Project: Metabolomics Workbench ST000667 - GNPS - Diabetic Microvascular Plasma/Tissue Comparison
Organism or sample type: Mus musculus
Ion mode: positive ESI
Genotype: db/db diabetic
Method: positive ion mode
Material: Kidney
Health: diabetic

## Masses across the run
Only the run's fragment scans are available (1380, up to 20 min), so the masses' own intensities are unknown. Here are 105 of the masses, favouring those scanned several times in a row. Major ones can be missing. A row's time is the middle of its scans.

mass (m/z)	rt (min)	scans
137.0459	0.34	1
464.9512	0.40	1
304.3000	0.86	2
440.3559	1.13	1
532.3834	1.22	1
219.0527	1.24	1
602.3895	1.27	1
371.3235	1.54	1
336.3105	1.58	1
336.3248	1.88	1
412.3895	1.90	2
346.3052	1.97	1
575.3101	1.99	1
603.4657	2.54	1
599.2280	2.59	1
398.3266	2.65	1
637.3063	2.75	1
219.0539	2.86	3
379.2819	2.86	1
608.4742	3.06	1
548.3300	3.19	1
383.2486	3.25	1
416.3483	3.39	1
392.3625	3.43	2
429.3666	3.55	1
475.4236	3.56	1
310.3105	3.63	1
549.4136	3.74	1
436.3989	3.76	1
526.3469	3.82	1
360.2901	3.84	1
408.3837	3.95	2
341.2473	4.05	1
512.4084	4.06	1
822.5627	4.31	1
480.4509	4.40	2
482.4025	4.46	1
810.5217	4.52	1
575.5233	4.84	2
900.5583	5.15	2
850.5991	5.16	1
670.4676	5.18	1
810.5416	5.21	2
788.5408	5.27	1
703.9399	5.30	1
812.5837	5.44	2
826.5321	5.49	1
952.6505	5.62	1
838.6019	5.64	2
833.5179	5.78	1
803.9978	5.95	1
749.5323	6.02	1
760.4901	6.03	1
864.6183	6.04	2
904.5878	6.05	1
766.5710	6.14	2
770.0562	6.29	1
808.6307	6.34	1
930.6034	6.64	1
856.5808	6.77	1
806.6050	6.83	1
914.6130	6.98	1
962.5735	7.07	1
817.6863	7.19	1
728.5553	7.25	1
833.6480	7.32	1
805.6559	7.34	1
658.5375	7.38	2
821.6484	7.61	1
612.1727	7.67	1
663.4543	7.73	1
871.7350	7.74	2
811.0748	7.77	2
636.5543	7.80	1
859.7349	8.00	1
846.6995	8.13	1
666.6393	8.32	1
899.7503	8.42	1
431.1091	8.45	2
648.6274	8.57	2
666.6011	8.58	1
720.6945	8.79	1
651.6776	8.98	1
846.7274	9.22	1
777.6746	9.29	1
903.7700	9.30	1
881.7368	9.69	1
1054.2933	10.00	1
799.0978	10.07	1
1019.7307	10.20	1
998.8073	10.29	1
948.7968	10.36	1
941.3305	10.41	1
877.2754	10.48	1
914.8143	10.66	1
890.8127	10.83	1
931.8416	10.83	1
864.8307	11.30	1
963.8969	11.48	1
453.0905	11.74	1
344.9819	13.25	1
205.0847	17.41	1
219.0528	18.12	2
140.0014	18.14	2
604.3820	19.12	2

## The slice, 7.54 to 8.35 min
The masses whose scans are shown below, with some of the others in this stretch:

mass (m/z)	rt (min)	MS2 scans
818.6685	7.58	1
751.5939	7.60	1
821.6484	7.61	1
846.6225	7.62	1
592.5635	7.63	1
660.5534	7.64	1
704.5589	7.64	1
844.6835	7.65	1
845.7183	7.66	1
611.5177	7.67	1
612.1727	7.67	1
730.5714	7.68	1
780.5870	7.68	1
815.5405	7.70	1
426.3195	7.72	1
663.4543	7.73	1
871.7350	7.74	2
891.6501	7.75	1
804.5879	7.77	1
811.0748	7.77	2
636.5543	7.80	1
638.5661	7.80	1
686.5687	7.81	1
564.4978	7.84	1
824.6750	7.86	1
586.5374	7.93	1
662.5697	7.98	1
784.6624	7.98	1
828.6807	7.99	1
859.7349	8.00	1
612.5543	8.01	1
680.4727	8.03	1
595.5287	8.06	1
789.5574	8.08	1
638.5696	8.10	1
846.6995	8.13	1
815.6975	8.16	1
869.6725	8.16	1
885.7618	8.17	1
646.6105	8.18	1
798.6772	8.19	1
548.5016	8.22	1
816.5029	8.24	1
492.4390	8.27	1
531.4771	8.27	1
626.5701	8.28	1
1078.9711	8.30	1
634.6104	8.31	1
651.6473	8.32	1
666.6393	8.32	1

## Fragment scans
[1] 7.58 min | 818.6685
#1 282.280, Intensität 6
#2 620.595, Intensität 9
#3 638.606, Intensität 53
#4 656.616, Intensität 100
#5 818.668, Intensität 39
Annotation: Likely formula C46H91NO10 ([M+H]+, ion C46H92NO10+). Confidence 1.00. Class: Sphingolipids.
Annotated peaks: 282.280 C18H36NO+; 620.595 C40H78NO3+; 638.606 C40H80NO4+; 656.616 C40H82NO5+; 818.668 C46H92NO10+ precursor

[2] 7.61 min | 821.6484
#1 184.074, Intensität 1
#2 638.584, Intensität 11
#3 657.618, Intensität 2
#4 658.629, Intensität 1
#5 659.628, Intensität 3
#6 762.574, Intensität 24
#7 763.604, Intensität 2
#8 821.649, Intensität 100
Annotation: Likely the lipid SM 41:2;O2 (C46H91N2O6P, [M+Na]+). Confidence 0.87.
Annotated peaks: 762.574 C43H82NNaO6P+ loss of C3H9N; 763.604 C44H85NaO6P+ loss of C2H6N2; 821.649 C46H91N2NaO6P+ precursor

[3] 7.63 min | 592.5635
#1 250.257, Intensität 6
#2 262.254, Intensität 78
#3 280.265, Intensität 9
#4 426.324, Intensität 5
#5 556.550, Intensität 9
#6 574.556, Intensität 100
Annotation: Tentatively the lipid Cer 38:2;O2 (C38H73NO3, [M+H]+). Confidence 0.59.
Annotated peaks: 262.254 C18H32N+; 280.265 C18H34NO+; 556.550 C38H70NO+ loss of 2 H2O; 574.556 C38H72NO2+ loss of H2O

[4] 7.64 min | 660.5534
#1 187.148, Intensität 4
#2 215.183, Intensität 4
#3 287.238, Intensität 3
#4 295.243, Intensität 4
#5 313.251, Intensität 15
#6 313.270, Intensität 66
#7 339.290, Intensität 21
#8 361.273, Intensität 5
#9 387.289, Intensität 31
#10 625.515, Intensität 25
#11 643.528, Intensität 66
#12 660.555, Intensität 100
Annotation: [M+NH4]+ of DG 38:5, C41H70O5 (rule-based lipid annotation).
Annotated peaks: 187.148 C14H19+; 287.238 C20H31O+; 295.243 C22H31+; 339.290 C21H39O3+; 361.273 C23H37O3+; 387.289 C25H39O3+; 643.528 C41H71O5+ loss of NH3; 660.555 C41H74NO5+ precursor

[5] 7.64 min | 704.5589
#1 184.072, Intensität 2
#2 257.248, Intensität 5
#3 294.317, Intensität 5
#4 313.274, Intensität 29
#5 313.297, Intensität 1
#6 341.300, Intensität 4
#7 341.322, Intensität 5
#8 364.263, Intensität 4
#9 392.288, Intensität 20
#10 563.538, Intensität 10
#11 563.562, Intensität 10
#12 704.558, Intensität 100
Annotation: The ion is C39H79NO7P+. Confidence 1.00. Class: Glycerophospholipids.
Annotated peaks: 257.248 C16H33O2+; 294.317 C20H40N+; 313.274 C19H37O3+; 341.322 C25H41+; 563.538 C37H71O3+; 704.558 C39H79NO7P+ precursor

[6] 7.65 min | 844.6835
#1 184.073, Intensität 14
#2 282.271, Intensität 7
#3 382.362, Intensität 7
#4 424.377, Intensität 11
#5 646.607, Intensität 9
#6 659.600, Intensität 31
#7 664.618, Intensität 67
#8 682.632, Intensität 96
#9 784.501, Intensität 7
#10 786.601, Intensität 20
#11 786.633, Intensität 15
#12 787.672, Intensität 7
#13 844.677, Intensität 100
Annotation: Mass differences fit C6H10O5 to 682.632. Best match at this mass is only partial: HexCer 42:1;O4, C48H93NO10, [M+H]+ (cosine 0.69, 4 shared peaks).

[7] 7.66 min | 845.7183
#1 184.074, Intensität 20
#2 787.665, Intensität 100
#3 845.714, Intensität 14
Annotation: Likely the lipid HexCer 42:1;O3 (C48H93NO9, [M+NH4]+). This scan alone may not settle the call. Confidence 0.84.
Annotated peaks: 787.665 C46H91O9+ loss of C2H6N2; 845.714 C48H97N2O9+ precursor

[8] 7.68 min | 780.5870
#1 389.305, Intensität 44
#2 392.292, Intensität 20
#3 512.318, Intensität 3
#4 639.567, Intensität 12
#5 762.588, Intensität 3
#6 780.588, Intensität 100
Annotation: Tentatively the lipid PE O-40:5 (C45H82NO7P, [M+H]+). Confidence 0.52.
Annotated peaks: 389.305 C25H41O3+; 392.292 C20H43NO4P+; 512.318 C27H47NO6P+; 780.588 C45H83NO7P+ precursor

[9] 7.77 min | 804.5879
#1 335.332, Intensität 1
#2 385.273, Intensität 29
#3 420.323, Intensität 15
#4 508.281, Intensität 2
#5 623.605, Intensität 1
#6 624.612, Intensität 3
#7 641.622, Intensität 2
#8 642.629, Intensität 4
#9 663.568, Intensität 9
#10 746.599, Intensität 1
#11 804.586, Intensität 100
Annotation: Likely the lipid PE O-42:7 (C47H82NO7P, [M+H]+). Confidence 0.73.
Annotated peaks: 335.332 C23H43O+; 420.323 C22H47NO4P+; 508.281 C27H43NO6P+; 624.612 C43H78NO+; 804.586 C47H83NO7P+ precursor

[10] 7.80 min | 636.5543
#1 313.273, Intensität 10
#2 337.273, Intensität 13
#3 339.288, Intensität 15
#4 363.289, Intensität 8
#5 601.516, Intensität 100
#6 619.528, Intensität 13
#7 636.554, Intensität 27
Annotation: Likely formula C39H70O5 ([M+NH4]+, ion C39H74NO5+). Confidence 0.99. Class: Glycerolipids.
Annotated peaks: 313.273 C19H37O3+; 337.273 C21H37O3+; 339.288 C21H39O3+; 363.289 C23H39O3+; 601.516 C39H69O4+ loss of H2O + NH3; 619.528 C39H71O5+ loss of NH3; 636.554 C39H74NO5+ precursor

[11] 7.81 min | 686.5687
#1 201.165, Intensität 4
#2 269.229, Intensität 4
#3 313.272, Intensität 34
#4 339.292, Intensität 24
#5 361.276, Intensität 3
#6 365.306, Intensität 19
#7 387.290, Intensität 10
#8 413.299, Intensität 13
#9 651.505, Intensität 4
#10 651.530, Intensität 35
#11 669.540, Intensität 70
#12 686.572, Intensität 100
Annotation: Fragments are those of a diacylglycerol. Mass fits DG 40:6, C43H72O5, as [M+NH4]+.
Annotated peaks: 201.165 C15H21+; 269.229 C20H29+; 313.272 C19H37O3+; 339.292 C21H39O3+; 361.276 C23H37O3+; 365.306 C23H41O3+; 387.290 C25H39O3+; 686.572 C43H76NO5+ precursor

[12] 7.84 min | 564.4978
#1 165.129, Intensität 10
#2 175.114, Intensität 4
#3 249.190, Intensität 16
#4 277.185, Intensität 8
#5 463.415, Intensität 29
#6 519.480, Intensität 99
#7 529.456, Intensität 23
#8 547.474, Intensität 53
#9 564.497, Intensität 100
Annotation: Tentative composition C35H66NO4+. Confidence 0.53.
Annotated peaks: 165.129 C11H17O+; 463.415 C30H55O3+; 519.480 C34H63O3+ loss of CH3NO; 547.474 C35H63O4+ loss of NH3; 564.497 C35H66NO4+ precursor

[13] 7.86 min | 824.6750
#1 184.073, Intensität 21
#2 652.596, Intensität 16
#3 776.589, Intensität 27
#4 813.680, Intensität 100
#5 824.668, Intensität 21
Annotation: Tentative composition C49H92NO8+. What was isolated is the M+2 isotope of that ion.

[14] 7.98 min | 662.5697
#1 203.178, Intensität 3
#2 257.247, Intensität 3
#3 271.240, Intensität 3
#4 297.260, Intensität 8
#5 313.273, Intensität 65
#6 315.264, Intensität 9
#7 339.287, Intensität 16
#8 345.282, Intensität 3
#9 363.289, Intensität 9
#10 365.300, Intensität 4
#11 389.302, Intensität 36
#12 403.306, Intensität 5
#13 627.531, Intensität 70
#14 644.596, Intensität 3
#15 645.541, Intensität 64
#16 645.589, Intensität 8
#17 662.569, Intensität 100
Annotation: Fragments are those of a diacylglycerol. Mass fits DG 38:4, C41H72O5, as [M+NH4]+.
Annotated peaks: 257.247 C16H33O2+; 297.260 C22H33+; 313.273 C19H37O3+; 345.282 C23H37O2+; 363.289 C23H39O3+; 662.569 C41H76NO5+ precursor

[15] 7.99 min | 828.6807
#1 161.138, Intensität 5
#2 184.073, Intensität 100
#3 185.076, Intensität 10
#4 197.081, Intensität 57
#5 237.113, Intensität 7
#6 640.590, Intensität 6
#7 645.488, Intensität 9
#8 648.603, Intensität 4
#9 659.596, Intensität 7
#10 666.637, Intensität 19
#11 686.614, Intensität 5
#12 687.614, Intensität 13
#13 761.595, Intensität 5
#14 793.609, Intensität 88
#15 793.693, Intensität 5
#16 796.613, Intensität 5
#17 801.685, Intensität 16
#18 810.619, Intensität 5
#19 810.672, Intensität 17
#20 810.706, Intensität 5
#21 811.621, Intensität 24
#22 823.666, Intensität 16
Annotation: Lipid: PC O-40:2 (C48H94NO7P, [M+H]+). Sum composition; the individual chains are not resolved.
Annotated peaks: 184.073 C5H15NO4P+; 197.081 C10H13O4+; 237.113 C13H17O4+; 645.488 C36H70O7P+; 648.603 C38H83NO4P+; 659.596 C43H79O4+; 810.672 C48H93NO6P+ loss of H2O

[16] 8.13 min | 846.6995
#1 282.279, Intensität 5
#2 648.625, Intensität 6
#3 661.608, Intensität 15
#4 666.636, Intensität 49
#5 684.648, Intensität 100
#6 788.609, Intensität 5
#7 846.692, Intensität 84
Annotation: [M+H]+ of HexCer 42:0;O4, C48H95NO10; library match, given at the level the spectrum supports. Compound class: hexosylceramide.
Annotated peaks: 282.279 C18H36NO+; 666.636 C46H82O2+•; 684.648 C42H86NO5+

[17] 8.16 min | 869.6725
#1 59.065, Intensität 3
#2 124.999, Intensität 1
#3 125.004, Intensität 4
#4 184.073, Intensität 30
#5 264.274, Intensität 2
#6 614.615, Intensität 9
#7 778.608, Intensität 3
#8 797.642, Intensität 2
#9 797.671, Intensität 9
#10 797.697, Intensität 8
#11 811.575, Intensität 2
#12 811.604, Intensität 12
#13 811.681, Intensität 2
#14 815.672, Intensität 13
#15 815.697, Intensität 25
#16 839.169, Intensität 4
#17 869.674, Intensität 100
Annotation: Tentative composition C49H94N2O8P+. Confidence 0.53.
Annotated peaks: 184.073 C5H15NO4P+; 811.604 C45H84N2O8P+ loss of C4H10; 815.672 C46H92N2O7P+ loss of C3H2O; 869.674 C49H94N2O8P+ precursor

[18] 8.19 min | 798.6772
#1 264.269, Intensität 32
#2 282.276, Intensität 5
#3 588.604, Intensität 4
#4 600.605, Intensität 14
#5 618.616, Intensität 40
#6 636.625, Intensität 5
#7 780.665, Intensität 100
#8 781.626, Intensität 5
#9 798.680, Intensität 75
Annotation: Level 3: HexCer 18:1;O2/23:0 | C47H91NO8 | [M+H]+.
Annotated peaks: 264.269 C18H34N+; 600.605 C41H78NO+; 618.616 C41H80NO2+; 798.680 C47H92NO8+ precursor

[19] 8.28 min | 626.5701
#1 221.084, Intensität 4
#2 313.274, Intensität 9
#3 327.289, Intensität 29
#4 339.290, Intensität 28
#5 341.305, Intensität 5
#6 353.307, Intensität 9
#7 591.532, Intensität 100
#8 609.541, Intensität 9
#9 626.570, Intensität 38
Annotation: The fragments point to diacylglycerol: DG 17:0_18:1, C38H72O5, [M+NH4]+.
Annotated peaks: 313.274 C19H37O3+; 327.289 C20H39O3+; 339.290 C21H39O3+; 341.305 C21H41O3+; 353.307 C22H41O3+; 626.570 C38H76NO5+ precursor

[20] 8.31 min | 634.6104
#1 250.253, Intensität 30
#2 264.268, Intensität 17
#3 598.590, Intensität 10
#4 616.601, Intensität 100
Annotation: Likely formula C41H79NO3 ([M+H]+, ion C41H80NO3+). Confidence 0.96.
Annotated peaks: 250.253 C17H32N+; 264.268 C18H34N+; 598.590 C41H76NO+ loss of 2 H2O; 616.601 C41H78NO2+ loss of H2O

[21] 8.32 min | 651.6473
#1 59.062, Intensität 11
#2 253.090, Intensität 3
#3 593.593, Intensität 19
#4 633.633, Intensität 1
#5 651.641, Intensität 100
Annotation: Tentative composition C42H84NO3+. What was isolated is the M+1 isotope of that ion.

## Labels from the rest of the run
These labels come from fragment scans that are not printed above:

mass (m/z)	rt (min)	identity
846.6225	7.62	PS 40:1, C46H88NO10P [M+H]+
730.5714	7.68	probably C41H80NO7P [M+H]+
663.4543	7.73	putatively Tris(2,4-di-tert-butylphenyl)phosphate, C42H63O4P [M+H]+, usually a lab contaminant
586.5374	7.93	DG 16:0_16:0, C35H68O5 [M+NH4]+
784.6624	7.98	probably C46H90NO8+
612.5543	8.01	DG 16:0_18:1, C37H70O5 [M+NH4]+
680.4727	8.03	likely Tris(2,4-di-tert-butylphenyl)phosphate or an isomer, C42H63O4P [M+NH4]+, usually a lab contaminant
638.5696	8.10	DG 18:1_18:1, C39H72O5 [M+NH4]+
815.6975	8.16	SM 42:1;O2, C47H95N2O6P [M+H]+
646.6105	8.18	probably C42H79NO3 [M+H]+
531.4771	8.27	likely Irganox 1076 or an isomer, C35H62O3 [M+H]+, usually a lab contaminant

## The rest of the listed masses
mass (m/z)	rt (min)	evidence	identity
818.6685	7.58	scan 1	probably C46H91NO10 [M+H]+
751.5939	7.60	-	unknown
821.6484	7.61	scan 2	likely SM 41:2;O2, C46H91N2O6P [M+Na]+
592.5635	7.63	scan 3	tentatively Cer 38:2;O2, C38H73NO3 [M+H]+
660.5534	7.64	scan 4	DG 38:5, C41H70O5 [M+NH4]+
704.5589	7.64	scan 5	C39H79NO7P+
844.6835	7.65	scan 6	unknown
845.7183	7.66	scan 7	likely HexCer 42:1;O3, C48H93NO9 [M+NH4]+
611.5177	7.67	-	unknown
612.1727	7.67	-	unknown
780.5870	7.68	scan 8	tentatively PE O-40:5, C45H82NO7P [M+H]+
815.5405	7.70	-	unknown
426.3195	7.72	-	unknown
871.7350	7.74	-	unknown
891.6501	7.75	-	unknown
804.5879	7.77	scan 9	likely PE O-42:7, C47H82NO7P [M+H]+
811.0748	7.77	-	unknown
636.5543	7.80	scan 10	probably C39H70O5 [M+NH4]+
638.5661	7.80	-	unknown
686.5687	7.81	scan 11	DG 40:6, C43H72O5 [M+NH4]+
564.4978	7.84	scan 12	tentatively C35H66NO4+
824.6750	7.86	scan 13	perhaps an isotope peak of C49H92NO8+
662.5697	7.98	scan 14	DG 38:4, C41H72O5 [M+NH4]+
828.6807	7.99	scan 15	PC O-40:2, C48H94NO7P [M+H]+
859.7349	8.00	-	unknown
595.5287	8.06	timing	probably [M+H]+ of the molecule that gives 612.5543 (DG 16:0_18:1)
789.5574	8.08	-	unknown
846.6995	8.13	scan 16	putatively HexCer 42:0;O4, C48H95NO10 [M+H]+
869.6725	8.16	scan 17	tentatively C49H94N2O8P+
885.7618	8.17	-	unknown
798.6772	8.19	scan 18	HexCer 18:1;O2/23:0, C47H91NO8 [M+H]+
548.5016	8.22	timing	probably [M+NH4]+ of the molecule that gives 531.4771 (likely Irganox 1076 or an isomer), usually a lab contaminant
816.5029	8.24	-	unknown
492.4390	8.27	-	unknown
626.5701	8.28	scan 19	DG 17:0_18:1, C38H72O5 [M+NH4]+
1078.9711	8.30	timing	probably [2M+NH4]+ of the molecule that gives 531.4771 (likely Irganox 1076 or an isomer), usually a lab contaminant
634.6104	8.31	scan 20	probably C41H79NO3 [M+H]+
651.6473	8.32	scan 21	perhaps an isotope peak of C42H84NO3+
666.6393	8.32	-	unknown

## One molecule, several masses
- At 8.01 min, 2 masses probably come from one molecule, DG 16:0_18:1 (C37H70O5): 612.5543 [M+NH4]+ and 595.5287 [M+H]+.
- At 8.27 min, 3 masses probably come from one molecule, likely Irganox 1076 or an isomer (C35H62O3), usually a lab contaminant: 531.4771 [M+H]+, 548.5016 [M+NH4]+ and 1078.9711 [2M+NH4]+.